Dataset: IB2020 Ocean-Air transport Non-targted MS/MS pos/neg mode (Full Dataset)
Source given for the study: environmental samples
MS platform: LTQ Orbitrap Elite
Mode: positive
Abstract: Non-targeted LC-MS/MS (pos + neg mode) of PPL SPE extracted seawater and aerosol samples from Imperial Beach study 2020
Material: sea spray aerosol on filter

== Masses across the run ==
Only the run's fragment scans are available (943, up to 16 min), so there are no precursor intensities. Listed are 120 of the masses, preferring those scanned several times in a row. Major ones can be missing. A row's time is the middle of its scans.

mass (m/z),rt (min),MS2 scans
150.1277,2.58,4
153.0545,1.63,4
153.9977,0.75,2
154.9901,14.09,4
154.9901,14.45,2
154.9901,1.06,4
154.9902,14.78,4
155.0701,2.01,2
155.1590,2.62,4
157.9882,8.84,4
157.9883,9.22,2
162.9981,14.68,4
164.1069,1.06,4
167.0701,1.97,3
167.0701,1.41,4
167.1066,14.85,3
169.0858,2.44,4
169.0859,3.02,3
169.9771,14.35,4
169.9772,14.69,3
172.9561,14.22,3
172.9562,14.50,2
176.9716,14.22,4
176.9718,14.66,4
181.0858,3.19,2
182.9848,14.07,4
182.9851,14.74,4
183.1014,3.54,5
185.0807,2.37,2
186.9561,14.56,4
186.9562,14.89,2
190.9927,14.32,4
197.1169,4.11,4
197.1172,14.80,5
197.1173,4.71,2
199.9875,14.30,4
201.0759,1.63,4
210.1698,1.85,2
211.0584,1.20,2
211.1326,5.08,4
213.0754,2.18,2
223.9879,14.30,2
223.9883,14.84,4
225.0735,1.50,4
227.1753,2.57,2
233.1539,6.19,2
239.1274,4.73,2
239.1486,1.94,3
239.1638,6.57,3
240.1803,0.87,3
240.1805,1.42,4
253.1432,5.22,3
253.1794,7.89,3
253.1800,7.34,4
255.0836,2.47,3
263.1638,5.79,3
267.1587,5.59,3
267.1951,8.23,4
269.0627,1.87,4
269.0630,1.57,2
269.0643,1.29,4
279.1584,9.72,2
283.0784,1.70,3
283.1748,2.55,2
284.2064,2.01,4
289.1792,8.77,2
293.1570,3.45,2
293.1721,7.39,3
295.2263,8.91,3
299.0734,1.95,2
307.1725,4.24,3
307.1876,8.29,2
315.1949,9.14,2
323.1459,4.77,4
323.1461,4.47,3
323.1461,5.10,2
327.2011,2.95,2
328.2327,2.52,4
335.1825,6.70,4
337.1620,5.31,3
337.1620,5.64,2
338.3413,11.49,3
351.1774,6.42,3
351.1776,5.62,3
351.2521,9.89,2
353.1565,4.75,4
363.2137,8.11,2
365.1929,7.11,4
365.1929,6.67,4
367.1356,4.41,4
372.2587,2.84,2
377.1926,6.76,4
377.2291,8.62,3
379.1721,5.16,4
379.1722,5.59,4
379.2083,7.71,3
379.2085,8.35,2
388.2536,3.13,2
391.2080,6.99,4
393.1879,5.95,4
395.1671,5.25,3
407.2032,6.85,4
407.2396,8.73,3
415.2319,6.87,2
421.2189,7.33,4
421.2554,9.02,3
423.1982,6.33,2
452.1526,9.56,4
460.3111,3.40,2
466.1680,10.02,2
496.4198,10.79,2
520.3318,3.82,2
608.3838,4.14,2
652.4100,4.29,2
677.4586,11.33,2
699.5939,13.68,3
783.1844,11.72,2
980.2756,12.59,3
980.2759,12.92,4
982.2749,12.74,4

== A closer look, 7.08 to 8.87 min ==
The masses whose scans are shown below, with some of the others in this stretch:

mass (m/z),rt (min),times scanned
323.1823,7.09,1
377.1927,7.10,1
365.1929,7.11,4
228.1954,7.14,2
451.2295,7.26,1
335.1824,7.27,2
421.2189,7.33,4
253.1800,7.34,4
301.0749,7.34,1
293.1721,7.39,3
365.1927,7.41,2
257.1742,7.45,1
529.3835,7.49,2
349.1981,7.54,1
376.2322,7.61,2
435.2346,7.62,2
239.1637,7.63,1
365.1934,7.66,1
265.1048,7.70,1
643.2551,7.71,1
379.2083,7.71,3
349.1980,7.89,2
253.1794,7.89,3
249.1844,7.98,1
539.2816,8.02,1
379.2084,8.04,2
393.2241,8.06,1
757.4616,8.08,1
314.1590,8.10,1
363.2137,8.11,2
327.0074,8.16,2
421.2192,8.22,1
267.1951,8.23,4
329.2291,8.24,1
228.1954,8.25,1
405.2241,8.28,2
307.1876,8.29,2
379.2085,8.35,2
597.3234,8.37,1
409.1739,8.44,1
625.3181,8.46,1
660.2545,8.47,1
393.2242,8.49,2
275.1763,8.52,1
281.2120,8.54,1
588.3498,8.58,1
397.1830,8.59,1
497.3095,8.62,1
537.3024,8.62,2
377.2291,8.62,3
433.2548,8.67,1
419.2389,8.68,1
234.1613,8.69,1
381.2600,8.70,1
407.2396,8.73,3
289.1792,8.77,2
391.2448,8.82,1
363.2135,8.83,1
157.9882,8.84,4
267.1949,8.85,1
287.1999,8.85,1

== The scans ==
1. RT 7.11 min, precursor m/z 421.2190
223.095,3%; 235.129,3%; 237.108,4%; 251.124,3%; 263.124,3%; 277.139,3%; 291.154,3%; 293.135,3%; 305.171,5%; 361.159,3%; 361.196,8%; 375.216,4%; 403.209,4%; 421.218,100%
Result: Ion formula probably C21H34NaO7+.
Peak assignments: 235.129: C12H20NaO3+ | 237.108: C11H18NaO4+ | 251.124: C12H20NaO4+ | 263.124: C13H20NaO4+ | 293.135: C14H22NaO5+ | 305.171: C16H26NaO4+ | 403.209: C21H32NaO6+ | 421.218: C21H34NaO7+ precursor

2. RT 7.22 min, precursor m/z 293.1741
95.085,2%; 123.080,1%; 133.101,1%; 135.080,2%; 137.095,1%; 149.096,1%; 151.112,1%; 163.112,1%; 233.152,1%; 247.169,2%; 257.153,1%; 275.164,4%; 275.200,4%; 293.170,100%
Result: Mass differences fit H2O to 275.164, 2 H2O to 257.153, CH2O2 to 247.169, C2H4O2 to 233.152. Fragments with one fitting formula: 163.112 C11H15O+, 151.112 C10H15O+, 149.096 C10H13O+, 137.095 C9H13O+, 135.080 C9H11O+, 133.101 C10H13+, 123.080 C8H11O+, 95.085 C7H11+.

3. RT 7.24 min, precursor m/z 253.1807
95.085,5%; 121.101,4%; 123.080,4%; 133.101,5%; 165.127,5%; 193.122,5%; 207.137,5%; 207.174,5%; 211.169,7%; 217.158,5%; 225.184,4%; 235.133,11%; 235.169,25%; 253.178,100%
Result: Ion formula probably C15H25O3+.
Peak assignments: 95.085: C7H11+ | 121.101: C9H13+ | 123.080: C8H11O+ | 133.101: C10H13+ | 165.127: C11H17O+ | 193.122: C12H17O2+ | 207.137: C13H19O2+ | 207.174: C14H23O+ | 211.169: C13H23O2+ | 217.158: C15H21O+ | 225.184: C14H25O2+ | 235.169: C15H23O2+ | 253.178: C15H25O3+ precursor

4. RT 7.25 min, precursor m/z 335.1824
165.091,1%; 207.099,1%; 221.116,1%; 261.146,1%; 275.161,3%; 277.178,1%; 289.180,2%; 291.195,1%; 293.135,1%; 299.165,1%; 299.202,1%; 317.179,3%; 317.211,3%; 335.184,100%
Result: Ion formula probably C17H28NaO5+. A better scan would help confirm this.
Peak assignments: 165.091: C10H13O2+ | 207.099: C10H16NaO3+ | 261.146: C14H22NaO3+ | 275.161: C15H24NaO3+ | 277.178: C17H25O3+ | 293.135: C14H22NaO5+ | 335.184: C17H28NaO5+ precursor

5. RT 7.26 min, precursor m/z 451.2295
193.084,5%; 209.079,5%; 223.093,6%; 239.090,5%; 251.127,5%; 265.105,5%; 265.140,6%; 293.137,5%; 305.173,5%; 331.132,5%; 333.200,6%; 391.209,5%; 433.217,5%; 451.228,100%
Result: Ion formula probably C22H36NaO8+.
Peak assignments: 193.084: C11H13O3+ | 209.079: C11H13O4+ | 223.093: C10H16NaO4+ | 251.127: C14H19O4+ | 265.105: C14H17O5+ | 265.140: C13H22NaO4+ | 293.137: C16H21O5+ | 305.173: C18H25O4+ | 391.209: C22H31O6+ | 451.228: C22H36NaO8+ precursor

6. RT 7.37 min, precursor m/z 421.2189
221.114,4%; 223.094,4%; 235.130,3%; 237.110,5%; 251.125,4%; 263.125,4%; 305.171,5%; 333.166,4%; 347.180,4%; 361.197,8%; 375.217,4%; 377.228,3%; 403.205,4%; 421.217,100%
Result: Ion formula probably C21H34NaO7+.
Peak assignments: 221.114: C11H18NaO3+ | 223.094: C10H16NaO4+ | 235.130: C12H20NaO3+ | 237.110: C11H18NaO4+ | 251.125: C12H20NaO4+ | 263.125: C13H20NaO4+ | 305.171: C16H26NaO4+ | 333.166: C17H26NaO5+ | 361.197: C19H30NaO5+ | 377.228: C20H34NaO5+ | 421.217: C21H34NaO7+ precursor

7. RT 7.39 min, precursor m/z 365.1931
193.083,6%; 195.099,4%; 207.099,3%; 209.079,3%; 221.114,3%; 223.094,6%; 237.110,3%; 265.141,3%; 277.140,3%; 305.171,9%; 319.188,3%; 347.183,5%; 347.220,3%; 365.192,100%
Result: Ion formula probably C18H30NaO6+.
Peak assignments: 193.083: C9H14NaO3+ | 195.099: C9H16NaO3+ | 207.099: C10H16NaO3+ | 209.079: C9H14NaO4+ | 221.114: C11H18NaO3+ | 223.094: C10H16NaO4+ | 237.110: C11H18NaO4+ | 265.141: C13H22NaO4+ | 277.140: C14H22NaO4+ | 305.171: C16H26NaO4+ | 319.188: C17H28NaO4+ | 347.183: C18H28NaO5+ | 365.192: C18H30NaO6+ precursor

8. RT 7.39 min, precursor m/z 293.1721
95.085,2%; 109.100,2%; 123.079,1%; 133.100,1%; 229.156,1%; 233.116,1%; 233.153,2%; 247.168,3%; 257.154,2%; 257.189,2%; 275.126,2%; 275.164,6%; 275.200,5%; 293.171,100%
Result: Mass differences fit CH2O2 + H2O to 229.156. Fragments with one fitting formula: 95.085 C7H11+.

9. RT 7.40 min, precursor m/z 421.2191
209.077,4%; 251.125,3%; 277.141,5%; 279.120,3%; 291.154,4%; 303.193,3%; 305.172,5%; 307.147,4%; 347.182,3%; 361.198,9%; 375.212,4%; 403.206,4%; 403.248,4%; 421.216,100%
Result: Mass differences fit C2H4O2 to 361.198. Tentative formulas, best first: C21H34NaO7+ 0.33.

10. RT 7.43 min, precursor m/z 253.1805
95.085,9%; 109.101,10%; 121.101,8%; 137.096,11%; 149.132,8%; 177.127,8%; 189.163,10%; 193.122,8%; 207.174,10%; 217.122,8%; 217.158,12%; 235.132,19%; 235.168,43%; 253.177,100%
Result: Mass differences fit 2 H2O to 217.158, CH2O2 + H2O to 189.163. Fragments with one fitting formula: 149.132 C11H17+, 137.096 C9H13O+, 121.101 C9H13+, 109.101 C8H13+, 95.085 C7H11+.

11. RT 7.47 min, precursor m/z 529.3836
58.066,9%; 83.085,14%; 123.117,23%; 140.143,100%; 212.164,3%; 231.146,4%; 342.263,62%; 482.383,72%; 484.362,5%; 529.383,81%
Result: Ion formula probably C28H53N2O7+.
Peak assignments: 58.066: C3H8N+ | 83.085: C6H11+ | 123.117: C9H15+ | 140.143: C9H18N+ | 342.263: C19H36NO4+ | 484.362: C27H50NO6+ | 529.383: C28H53N2O7+ precursor

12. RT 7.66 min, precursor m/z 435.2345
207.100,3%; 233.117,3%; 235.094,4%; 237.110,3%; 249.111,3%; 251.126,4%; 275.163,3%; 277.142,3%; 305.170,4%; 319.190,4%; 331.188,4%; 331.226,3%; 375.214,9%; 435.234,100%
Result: Ion formula probably C22H36NaO7+.
Peak assignments: 207.100: C12H15O3+ | 233.117: C14H17O3+ | 249.111: C14H17O4+ | 251.126: C14H19O4+ | 275.163: C17H23O3+ | 277.142: C16H21O4+ | 319.190: C19H27O4+ | 331.226: C21H31O3+ | 375.214: C20H32NaO5+ | 435.234: C22H36NaO7+ precursor

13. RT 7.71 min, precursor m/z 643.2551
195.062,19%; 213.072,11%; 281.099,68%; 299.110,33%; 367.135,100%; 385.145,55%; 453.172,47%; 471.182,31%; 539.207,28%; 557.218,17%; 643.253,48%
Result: The ion is C28H44NaO15+. Likely class: Carboxylic acids and derivatives.
Peak assignments: 195.062: C8H12NaO4+ | 213.072: C8H14NaO5+ | 281.099: C12H18NaO6+ | 299.110: C12H20NaO7+ | 367.135: C16H24NaO8+ | 385.145: C16H26NaO9+ | 453.172: C20H30NaO10+ | 471.182: C20H32NaO11+ | 539.207: C24H36NaO12+ | 557.218: C24H38NaO13+ | 643.253: C28H44NaO15+ precursor

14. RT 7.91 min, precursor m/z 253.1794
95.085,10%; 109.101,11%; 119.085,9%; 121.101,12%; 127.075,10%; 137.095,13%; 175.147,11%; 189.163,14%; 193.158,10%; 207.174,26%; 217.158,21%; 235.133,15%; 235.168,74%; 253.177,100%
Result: Formula C15H24O3, ion [M+H]+. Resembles 7-methylidene-10-oxo-4-propan-2-ylundec-5-enoic acid (C(C)(C)C(C=CC(=C)CCC(C)=O)CCC(=O)O) but not peak for peak; possibly an isomer.
Peak assignments: 95.085: C7H11+ | 109.101: C8H13+ | 119.085: C9H11+ | 121.101: C9H13+ | 127.075: C7H11O2+ | 137.095: C9H13O+ | 175.147: C13H19+ | 189.163: C14H21+ | 193.158: C13H21O+ | 217.158: C15H21O+ | 235.168: C15H23O2+ | 253.177: C15H25O3+ precursor

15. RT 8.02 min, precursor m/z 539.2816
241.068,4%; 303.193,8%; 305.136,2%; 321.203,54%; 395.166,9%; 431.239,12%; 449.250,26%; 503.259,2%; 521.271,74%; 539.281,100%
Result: Likely formula C26H44O10 ([M+Na]+, ion C26H44NaO10+).
Peak assignments: 241.068: C9H14NaO6+ | 303.193: C17H28NaO3+ | 321.203: C17H30NaO4+ | 395.166: C18H28NaO8+ | 431.239: C23H36NaO6+ | 449.250: C23H38NaO7+ | 521.271: C26H42NaO9+ | 539.281: C26H44NaO10+ precursor

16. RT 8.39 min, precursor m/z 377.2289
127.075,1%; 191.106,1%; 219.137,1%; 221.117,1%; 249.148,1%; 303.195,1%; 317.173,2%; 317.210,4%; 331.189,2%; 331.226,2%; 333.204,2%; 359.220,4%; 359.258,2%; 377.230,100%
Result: The ion is C20H34NaO5+.
Possible structures for C20H34O5 [M+Na]+ (probability): dinoprost, CCCCCC(O)C=CC1C(O)CC(O)C1CC=CCCCC(=O)O (10%) | none of these (90%)
Peak assignments: 127.075: C7H11O2+ | 191.106: C12H15O2+ | 219.137: C14H19O2+ | 221.117: C13H17O3+ | 249.148: C15H21O3+ | 303.195: C19H27O3+ | 317.210: C20H29O3+ | 377.230: C20H34NaO5+ precursor

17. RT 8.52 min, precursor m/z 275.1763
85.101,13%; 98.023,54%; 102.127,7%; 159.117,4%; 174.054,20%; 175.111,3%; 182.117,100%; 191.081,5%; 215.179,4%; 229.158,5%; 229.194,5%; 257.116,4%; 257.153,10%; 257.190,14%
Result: Fragments with one fitting formula: 102.127 C6H16N+, 98.023 C4H4NO2+, 85.101 C6H13+.

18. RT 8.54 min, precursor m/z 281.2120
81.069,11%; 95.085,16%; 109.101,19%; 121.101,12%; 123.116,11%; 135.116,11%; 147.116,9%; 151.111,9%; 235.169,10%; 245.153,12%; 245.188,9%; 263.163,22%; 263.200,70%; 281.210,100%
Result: Fragments with one fitting formula: 151.111 C10H15O+, 147.116 C11H15+, 135.116 C10H15+, 123.116 C9H15+, 121.101 C9H13+, 109.101 C8H13+, 95.085 C7H11+, 81.069 C6H9+.

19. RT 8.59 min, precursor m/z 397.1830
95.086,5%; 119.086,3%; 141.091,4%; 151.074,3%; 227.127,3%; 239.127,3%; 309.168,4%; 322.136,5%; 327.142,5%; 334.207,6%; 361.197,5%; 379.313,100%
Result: The ion is C18H30NaO8+. A better scan would help confirm this. Much of the strong signal is not assigned to this ion.

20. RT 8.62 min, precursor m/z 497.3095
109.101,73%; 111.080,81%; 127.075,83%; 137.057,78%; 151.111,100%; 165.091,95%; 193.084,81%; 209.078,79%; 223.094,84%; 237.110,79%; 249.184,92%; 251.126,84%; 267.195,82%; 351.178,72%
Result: Ion formula probably C27H45O8+. A better scan would help confirm this.

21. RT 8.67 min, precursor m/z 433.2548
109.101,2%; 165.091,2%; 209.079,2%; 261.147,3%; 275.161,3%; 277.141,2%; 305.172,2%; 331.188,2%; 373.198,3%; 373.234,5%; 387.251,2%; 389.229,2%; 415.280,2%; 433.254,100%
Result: Ion formula probably C23H38NaO6+.
Peak assignments: 109.101: C8H13+ | 165.091: C10H13O2+ | 261.147: C16H21O3+ | 275.161: C15H24NaO3+ | 277.141: C14H22NaO4+ | 305.172: C16H26NaO4+ | 373.198: C20H30NaO5+ | 373.234: C21H34NaO4+ | 389.229: C21H34NaO5+ | 433.254: C23H38NaO6+ precursor

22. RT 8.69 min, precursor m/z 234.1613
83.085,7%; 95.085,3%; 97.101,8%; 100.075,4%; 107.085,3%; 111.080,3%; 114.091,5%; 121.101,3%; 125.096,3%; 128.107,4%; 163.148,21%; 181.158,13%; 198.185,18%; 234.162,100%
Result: Ion formula probably C12H25ClNO+.
Peak assignments: 83.085: C6H11+ | 95.085: C7H11+ | 97.101: C7H13+ | 100.075: C5H10NO+ | 107.085: C8H11+ | 111.080: C7H11O+ | 114.091: C6H12NO+ | 121.101: C9H13+ | 125.096: C8H13O+ | 128.107: C7H14NO+ | 198.185: C12H24NO+ | 234.162: C12H25ClNO+ precursor

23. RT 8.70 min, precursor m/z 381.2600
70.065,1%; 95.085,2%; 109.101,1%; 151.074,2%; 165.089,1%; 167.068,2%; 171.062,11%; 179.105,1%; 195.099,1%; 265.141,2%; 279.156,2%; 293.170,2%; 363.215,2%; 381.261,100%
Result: Fragments with one fitting formula: 109.101 C8H13+, 95.085 C7H11+, 70.065 C4H8N+.

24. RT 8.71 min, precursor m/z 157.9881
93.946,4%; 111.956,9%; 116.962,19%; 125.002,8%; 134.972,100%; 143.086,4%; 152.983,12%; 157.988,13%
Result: Likely inorganic or metal-containing ion.

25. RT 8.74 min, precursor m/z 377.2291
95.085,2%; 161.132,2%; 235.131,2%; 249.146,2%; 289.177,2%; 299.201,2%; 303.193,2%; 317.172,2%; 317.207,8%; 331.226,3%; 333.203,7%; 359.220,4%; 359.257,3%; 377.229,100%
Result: Likely formula C20H34O5 ([M+Na]+, ion C20H34NaO5+).
Possible structures for C20H34O5 [M+Na]+ (probability): alprostadil, CCCCCC(O)C=CC1C(O)CC(=O)C1CCCCCCC(=O)O (13%) | 5-F2c-IsoP, CCCCCC=CCC1C(O)CC(O)C1C=CC(O)CCCC(=O)O (5%) | none of these (82%)
Peak assignments: 95.085: C7H11+ | 161.132: C12H17+ | 249.146: C13H22NaO3+ | 289.177: C16H26NaO3+ | 303.193: C17H28NaO3+ | 317.172: C17H26NaO4+ | 317.207: C18H30NaO3+ | 333.203: C18H30NaO4+ | 377.229: C20H34NaO5+ precursor

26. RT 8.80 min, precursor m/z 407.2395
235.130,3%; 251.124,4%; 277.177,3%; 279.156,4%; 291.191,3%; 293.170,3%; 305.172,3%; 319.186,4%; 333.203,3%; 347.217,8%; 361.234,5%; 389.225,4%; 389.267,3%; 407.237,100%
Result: Ion formula probably C21H36NaO6+.
Peak assignments: 235.130: C12H20NaO3+ | 277.177: C15H26NaO3+ | 279.156: C14H24NaO4+ | 291.191: C16H28NaO3+ | 305.172: C16H26NaO4+ | 333.203: C18H30NaO4+ | 361.234: C20H34NaO4+ | 407.237: C21H36NaO6+ precursor

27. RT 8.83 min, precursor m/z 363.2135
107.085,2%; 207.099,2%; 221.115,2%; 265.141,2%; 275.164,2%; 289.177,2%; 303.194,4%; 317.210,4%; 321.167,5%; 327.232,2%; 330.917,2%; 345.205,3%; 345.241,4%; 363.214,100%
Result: Ion formula probably C19H32NaO5+.
Peak assignments: 107.085: C8H11+ | 207.099: C10H16NaO3+ | 221.115: C11H18NaO3+ | 265.141: C13H22NaO4+ | 275.164: C17H23O3+ | 289.177: C16H26NaO3+ | 303.194: C19H27O3+ | 321.167: C16H26NaO5+ | 363.214: C19H32NaO5+ precursor

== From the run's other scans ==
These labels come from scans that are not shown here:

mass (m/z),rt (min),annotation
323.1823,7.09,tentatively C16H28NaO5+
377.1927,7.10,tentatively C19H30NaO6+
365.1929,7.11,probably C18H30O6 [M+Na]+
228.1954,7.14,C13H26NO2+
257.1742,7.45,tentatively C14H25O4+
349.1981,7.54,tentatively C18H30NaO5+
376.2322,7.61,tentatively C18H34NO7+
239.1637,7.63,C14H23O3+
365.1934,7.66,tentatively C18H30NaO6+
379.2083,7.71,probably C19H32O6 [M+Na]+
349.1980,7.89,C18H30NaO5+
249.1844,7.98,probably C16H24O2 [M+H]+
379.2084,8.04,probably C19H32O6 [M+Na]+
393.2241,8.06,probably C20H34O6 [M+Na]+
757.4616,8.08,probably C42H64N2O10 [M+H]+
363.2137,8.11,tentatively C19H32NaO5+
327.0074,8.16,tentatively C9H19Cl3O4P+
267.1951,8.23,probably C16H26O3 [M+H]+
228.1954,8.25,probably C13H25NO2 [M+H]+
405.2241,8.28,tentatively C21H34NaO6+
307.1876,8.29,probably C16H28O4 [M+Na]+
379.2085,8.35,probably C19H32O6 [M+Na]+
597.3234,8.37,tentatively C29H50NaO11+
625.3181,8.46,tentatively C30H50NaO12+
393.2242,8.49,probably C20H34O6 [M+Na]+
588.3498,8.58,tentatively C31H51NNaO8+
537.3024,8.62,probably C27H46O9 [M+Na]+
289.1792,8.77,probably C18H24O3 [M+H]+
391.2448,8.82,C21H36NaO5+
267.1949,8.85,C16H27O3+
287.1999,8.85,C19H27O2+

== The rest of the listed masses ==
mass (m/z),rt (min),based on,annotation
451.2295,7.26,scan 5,tentatively C22H36NaO8+
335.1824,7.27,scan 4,tentatively C17H28NaO5+
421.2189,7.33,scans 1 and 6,tentatively C21H34NaO7+
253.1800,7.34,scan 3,tentatively C15H25O3+
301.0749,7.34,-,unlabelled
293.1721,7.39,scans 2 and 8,unlabelled
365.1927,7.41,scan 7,tentatively C18H30NaO6+
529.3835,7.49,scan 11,tentatively C28H53N2O7+
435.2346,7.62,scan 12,tentatively C22H36NaO7+
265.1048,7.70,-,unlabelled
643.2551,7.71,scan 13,C28H44NaO15+
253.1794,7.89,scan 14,"tentatively 7-methylidene-10-oxo-4-propan-2-ylundec-5-enoic acid or an isomer, C15H24O3 [M+H]+"
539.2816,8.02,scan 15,probably C26H44O10 [M+Na]+
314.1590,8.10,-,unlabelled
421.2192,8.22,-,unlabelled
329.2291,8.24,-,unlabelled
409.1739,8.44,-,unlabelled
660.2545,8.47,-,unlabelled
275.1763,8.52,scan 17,unlabelled
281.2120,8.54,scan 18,unlabelled
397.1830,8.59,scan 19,probably C18H30NaO8+ (the spectrum may be mixed)
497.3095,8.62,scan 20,tentatively C27H45O8+
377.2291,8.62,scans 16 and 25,probably C20H34O5 [M+Na]+
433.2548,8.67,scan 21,tentatively C23H38NaO6+
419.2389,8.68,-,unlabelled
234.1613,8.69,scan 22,tentatively C12H25ClNO+
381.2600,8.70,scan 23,unlabelled
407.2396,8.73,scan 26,tentatively C21H36NaO6+
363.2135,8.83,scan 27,tentatively C19H32NaO5+
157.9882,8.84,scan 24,probably an inorganic or metal-containing ion